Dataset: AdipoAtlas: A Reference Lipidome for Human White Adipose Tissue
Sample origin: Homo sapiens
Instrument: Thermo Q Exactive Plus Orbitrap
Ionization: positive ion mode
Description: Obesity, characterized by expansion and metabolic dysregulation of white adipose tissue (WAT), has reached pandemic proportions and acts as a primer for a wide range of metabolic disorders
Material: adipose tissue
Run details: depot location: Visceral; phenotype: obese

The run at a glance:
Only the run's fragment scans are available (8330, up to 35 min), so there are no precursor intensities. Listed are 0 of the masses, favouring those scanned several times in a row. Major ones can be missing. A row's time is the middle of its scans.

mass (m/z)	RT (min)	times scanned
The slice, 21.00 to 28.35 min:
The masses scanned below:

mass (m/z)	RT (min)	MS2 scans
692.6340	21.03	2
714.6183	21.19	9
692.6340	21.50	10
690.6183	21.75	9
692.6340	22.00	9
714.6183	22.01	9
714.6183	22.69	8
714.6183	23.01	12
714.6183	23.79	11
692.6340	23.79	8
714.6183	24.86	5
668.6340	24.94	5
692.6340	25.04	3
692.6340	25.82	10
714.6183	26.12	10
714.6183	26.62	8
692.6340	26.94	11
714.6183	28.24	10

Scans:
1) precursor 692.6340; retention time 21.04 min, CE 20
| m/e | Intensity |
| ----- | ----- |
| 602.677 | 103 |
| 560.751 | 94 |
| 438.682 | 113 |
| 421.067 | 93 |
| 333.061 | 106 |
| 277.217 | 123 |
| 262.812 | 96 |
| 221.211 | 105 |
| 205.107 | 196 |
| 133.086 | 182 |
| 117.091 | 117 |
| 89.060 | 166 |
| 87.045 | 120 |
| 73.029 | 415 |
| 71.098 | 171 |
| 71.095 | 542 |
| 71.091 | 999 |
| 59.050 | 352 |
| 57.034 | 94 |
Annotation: Best ion formula, uncertain: C47H82NO2+. A better scan would help confirm this. Much of the strong signal is not assigned to this ion.

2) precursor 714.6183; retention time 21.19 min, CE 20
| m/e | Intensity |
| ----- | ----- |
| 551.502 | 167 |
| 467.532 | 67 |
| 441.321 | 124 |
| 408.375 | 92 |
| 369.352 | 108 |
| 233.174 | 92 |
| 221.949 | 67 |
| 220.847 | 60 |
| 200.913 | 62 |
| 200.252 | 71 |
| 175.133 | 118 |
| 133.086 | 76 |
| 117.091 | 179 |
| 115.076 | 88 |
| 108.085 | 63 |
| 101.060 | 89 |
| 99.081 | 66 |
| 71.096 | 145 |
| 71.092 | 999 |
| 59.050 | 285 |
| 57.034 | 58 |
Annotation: Best ion formula, uncertain: C49H80NO2+. A better scan would help confirm this. Much of the strong signal is not assigned to this ion.

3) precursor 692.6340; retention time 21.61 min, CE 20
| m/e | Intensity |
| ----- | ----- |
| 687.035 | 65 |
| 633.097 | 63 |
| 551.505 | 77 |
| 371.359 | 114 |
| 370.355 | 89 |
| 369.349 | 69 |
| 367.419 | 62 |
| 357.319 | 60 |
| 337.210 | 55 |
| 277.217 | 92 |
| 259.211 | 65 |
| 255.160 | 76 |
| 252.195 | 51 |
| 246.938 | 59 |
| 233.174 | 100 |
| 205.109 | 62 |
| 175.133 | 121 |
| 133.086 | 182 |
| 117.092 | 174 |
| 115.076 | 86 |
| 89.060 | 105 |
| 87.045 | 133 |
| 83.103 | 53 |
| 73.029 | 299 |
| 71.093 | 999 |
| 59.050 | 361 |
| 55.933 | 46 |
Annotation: Best ion formula, uncertain: C47H82NO2+. A better scan would help confirm this. Much of the strong signal is not assigned to this ion.

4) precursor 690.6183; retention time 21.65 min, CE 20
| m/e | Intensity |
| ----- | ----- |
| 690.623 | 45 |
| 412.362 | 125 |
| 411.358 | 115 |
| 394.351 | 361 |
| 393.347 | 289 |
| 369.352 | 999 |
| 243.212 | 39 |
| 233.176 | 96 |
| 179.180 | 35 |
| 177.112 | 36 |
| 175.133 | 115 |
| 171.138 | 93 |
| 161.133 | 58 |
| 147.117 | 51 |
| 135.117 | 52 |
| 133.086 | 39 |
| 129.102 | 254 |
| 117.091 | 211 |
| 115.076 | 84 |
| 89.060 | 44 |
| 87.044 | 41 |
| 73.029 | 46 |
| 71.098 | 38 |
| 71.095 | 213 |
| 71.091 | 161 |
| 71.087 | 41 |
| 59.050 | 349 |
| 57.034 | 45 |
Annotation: Probably CE 20:4, C47H76O2, as [M+NH4]+. Much of the strong signal is not assigned to this ion.

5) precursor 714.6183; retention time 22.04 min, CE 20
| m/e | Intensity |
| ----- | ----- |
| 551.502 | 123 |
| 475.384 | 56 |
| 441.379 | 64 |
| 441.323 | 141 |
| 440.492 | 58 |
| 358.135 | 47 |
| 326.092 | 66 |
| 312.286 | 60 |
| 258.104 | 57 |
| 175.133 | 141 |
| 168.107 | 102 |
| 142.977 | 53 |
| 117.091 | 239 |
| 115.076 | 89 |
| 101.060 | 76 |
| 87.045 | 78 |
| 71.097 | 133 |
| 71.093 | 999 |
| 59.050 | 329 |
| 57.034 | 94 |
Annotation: Best ion formula, uncertain: C47H81NNaO2+. Another ion of the same compound would help confirm this. Much of the strong signal is not assigned to this ion.

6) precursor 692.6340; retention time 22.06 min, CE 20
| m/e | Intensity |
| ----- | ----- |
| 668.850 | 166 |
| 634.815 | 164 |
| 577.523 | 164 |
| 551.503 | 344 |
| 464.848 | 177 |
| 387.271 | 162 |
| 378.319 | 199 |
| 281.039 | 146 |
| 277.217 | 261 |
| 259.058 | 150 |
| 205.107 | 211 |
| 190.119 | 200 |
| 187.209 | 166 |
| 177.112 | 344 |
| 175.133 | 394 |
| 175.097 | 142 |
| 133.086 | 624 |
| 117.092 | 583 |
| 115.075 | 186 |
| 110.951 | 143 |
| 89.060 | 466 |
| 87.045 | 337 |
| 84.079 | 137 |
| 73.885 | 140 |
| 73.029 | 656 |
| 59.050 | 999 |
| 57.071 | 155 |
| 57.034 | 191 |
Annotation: Best ion formula, uncertain: C47H82NO2+. Confidence 0.56.
Assigned peaks: 57.034 C3H5O+; 57.071 C4H9+; 59.050 C3H7O+; 73.029 C3H5O2+; 87.045 C4H7O2+; 115.075 C6H11O2+; 117.092 C6H13O2+; 277.217 C18H29O2+; 378.319 C27H40N+

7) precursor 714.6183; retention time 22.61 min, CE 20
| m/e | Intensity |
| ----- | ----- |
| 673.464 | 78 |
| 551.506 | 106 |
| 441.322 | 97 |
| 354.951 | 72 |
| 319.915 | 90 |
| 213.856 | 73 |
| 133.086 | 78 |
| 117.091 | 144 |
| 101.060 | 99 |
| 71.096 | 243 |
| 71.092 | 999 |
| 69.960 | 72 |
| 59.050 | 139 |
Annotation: Best ion formula, uncertain: C47H81NNaO2+. Another ion of the same compound would help confirm this. Much of the strong signal is not assigned to this ion.

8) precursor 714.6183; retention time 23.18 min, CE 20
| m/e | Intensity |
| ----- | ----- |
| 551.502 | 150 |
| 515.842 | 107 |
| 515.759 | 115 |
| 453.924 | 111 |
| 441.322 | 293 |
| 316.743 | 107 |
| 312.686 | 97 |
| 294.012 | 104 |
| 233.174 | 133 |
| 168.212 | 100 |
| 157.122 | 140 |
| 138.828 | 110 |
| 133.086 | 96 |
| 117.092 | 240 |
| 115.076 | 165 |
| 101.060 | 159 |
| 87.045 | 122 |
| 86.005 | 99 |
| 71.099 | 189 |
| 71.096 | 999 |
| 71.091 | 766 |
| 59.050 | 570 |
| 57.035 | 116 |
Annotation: Best ion formula, uncertain: C47H81NNaO2+. Another ion of the same compound would help confirm this. Much of the strong signal is not assigned to this ion.

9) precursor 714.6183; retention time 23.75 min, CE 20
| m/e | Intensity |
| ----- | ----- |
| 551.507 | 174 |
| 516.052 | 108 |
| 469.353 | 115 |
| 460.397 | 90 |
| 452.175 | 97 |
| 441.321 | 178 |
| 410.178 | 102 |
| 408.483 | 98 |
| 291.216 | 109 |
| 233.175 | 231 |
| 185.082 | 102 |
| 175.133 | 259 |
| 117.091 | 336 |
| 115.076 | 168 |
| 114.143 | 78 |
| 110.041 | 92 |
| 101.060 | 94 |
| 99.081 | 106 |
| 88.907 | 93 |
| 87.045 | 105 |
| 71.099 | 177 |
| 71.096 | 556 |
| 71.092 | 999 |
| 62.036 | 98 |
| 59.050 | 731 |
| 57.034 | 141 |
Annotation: Best ion formula, uncertain: C47H81NNaO2+. Another ion of the same compound would help confirm this. Confidence 0.83.
Assigned peaks: 57.034 C3H5O+; 59.050 C3H7O+; 87.045 C4H7O2+; 99.081 C6H11O+; 101.060 C5H9O2+; 115.076 C6H11O2+; 117.091 C6H13O2+; 460.397 C33H50N+

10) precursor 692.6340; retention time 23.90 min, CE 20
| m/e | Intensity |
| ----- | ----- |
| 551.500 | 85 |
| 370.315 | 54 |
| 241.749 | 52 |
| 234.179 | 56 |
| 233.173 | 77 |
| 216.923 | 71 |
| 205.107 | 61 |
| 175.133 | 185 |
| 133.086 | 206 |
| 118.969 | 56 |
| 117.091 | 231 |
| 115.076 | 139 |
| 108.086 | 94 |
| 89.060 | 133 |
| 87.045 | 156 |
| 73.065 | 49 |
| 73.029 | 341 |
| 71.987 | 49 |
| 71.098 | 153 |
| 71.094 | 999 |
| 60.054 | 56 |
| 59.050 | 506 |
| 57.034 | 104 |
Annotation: Best ion formula, uncertain: C47H82NO2+. A better scan would help confirm this. Confidence 0.85.
Assigned peaks: 57.034 C3H5O+; 59.050 C3H7O+; 73.029 C3H5O2+; 73.065 C4H9O+; 87.045 C4H7O2+; 115.076 C6H11O2+; 117.091 C6H13O2+

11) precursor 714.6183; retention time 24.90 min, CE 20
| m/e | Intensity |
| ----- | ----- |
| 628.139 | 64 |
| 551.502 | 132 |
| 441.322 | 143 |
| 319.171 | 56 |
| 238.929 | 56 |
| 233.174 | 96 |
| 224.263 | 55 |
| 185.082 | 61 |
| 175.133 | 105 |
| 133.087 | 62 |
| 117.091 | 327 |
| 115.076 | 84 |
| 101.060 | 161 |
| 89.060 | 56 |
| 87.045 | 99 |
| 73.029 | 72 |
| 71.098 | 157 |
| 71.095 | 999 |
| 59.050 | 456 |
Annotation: Best ion formula, uncertain: C47H81NNaO2+. Another ion of the same compound would help confirm this. Much of the strong signal is not assigned to this ion.

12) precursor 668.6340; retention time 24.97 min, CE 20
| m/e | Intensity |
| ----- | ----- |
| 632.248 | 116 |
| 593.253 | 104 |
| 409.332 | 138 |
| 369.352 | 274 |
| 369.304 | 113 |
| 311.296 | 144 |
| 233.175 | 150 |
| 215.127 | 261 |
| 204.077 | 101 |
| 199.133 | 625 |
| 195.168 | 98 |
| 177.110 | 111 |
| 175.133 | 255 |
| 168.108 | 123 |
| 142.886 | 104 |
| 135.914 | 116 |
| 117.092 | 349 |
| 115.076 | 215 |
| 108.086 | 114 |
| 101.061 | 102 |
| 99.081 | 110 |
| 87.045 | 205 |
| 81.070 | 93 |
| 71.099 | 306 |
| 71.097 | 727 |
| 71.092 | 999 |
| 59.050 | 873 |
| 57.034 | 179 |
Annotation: The ion is C45H82NO2+. A better scan would help confirm this. Much of the strong signal is not assigned to this ion.

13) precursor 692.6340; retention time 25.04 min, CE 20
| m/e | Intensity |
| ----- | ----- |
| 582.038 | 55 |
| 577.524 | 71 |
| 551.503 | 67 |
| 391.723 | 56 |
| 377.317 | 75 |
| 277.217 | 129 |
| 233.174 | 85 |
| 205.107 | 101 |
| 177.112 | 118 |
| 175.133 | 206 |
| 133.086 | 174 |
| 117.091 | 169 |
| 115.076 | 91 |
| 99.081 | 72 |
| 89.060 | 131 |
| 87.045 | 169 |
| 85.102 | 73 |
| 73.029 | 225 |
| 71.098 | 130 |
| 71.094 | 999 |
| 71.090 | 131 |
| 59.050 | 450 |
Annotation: Best ion formula, uncertain: C47H82NO2+. A better scan would help confirm this. Much of the strong signal is not assigned to this ion.

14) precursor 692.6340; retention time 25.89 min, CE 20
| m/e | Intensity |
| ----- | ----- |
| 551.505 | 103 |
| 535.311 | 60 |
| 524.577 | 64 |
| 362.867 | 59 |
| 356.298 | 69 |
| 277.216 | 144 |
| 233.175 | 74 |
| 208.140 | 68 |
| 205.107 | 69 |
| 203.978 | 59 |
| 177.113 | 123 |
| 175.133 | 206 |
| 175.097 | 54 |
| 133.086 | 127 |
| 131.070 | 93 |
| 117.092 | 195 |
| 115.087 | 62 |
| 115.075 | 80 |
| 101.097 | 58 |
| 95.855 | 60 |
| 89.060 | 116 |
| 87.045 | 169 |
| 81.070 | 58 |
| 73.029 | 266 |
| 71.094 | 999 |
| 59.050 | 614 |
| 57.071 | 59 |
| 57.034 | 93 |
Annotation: Best ion formula, uncertain: C47H82NO2+. A better scan would help confirm this. Confidence 0.69.
Assigned peaks: 57.034 C3H5O+; 57.071 C4H9+; 59.050 C3H7O+; 73.029 C3H5O2+; 81.070 C6H9+; 87.045 C4H7O2+; 101.097 C6H13O+; 115.075 C6H11O2+; 117.092 C6H13O2+; 277.216 C18H29O2+; 524.577 C35H74NO+

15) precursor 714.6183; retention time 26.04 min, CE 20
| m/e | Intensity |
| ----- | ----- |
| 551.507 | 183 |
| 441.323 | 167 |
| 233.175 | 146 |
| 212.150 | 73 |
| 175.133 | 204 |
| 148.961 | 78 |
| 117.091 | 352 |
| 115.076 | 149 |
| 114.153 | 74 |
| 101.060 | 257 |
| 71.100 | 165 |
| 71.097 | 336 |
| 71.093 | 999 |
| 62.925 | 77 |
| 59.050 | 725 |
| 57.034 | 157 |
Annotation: Best ion formula, uncertain: C47H81NNaO2+. Another ion of the same compound would help confirm this. Confidence 0.67.
Assigned peaks: 57.034 C3H5O+; 59.050 C3H7O+; 101.060 C5H9O2+; 115.076 C6H11O2+; 117.091 C6H13O2+

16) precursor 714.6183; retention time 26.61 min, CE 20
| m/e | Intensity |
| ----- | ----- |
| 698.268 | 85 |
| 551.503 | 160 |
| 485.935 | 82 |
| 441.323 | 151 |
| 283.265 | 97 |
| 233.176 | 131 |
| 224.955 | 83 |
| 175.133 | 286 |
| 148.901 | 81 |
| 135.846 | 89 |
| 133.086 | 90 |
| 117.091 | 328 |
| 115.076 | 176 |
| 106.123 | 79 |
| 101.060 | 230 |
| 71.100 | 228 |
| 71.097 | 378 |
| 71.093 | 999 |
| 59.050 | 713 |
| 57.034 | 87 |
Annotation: Best ion formula, uncertain: C47H81NNaO2+. Another ion of the same compound would help confirm this. Confidence 0.64.
Assigned peaks: 57.034 C3H5O+; 59.050 C3H7O+; 101.060 C5H9O2+; 115.076 C6H11O2+; 117.091 C6H13O2+; 283.265 C18H35O2+

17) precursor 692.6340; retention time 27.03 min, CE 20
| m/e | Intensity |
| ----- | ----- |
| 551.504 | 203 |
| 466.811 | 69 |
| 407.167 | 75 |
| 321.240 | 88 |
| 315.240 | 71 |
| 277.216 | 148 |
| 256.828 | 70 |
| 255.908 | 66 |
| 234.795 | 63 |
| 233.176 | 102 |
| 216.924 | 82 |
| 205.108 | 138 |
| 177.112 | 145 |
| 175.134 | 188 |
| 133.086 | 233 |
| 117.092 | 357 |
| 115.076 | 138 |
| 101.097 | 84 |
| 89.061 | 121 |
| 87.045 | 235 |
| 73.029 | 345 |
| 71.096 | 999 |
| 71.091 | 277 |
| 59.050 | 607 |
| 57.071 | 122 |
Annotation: Best ion formula, uncertain: C47H82NO2+. A better scan would help confirm this. Confidence 0.69.
Assigned peaks: 57.071 C4H9+; 59.050 C3H7O+; 73.029 C3H5O2+; 87.045 C4H7O2+; 101.097 C6H13O+; 115.076 C6H11O2+; 117.092 C6H13O2+; 277.216 C18H29O2+

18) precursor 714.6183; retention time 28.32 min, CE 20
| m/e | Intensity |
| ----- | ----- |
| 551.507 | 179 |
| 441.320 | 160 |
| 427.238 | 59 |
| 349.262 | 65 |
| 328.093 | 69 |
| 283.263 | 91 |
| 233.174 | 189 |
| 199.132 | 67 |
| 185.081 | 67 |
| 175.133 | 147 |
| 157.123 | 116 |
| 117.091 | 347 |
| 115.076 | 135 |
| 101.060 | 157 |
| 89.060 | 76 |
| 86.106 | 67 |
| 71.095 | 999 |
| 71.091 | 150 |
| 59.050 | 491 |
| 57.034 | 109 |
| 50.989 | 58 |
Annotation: Best ion formula, uncertain: C47H81NNaO2+. Another ion of the same compound would help confirm this. Confidence 0.58.
Assigned peaks: 57.034 C3H5O+; 59.050 C3H7O+; 101.060 C5H9O2+; 115.076 C6H11O2+; 117.091 C6H13O2+; 157.123 C9H17O2+; 283.263 C18H35O2+

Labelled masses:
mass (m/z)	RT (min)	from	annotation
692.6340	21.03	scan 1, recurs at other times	tentatively C47H82NO2+ (the spectrum may be mixed) (perhaps background, or a peak's tail)
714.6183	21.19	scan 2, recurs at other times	tentatively C49H80NO2+ (the spectrum may be mixed) (perhaps background, or a peak's tail)
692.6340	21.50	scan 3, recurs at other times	tentatively C47H82NO2+ (the spectrum may be mixed) (perhaps background, or a peak's tail)
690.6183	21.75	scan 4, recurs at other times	likely CE 20:4, C47H76O2 [M+NH4]+ (the spectrum may be mixed) (perhaps background, or a peak's tail)
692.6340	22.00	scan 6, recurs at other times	tentatively C47H82NO2+ (perhaps background, or a peak's tail)
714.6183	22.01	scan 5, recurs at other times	tentatively C47H81NNaO2+ (the spectrum may be mixed) (perhaps background, or a peak's tail)
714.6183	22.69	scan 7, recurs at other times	tentatively C47H81NNaO2+ (the spectrum may be mixed) (perhaps background, or a peak's tail)
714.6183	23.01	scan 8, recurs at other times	tentatively C47H81NNaO2+ (the spectrum may be mixed) (perhaps background, or a peak's tail)
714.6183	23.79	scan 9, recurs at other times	tentatively C47H81NNaO2+ (perhaps background, or a peak's tail)
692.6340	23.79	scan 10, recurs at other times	tentatively C47H82NO2+ (perhaps background, or a peak's tail)
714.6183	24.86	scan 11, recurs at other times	tentatively C47H81NNaO2+ (the spectrum may be mixed) (perhaps background, or a peak's tail)
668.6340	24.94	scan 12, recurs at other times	probably C45H82NO2+ (the spectrum may be mixed) (perhaps background, or a peak's tail)
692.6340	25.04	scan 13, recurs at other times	tentatively C47H82NO2+ (the spectrum may be mixed) (perhaps background, or a peak's tail)
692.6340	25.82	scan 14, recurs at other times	tentatively C47H82NO2+ (perhaps background, or a peak's tail)
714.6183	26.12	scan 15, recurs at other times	tentatively C47H81NNaO2+ (perhaps background, or a peak's tail)
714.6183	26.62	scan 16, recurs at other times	tentatively C47H81NNaO2+ (perhaps background, or a peak's tail)
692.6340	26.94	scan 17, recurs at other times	tentatively C47H82NO2+ (perhaps background, or a peak's tail)
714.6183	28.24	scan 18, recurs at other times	tentatively C47H81NNaO2+ (perhaps background, or a peak's tail)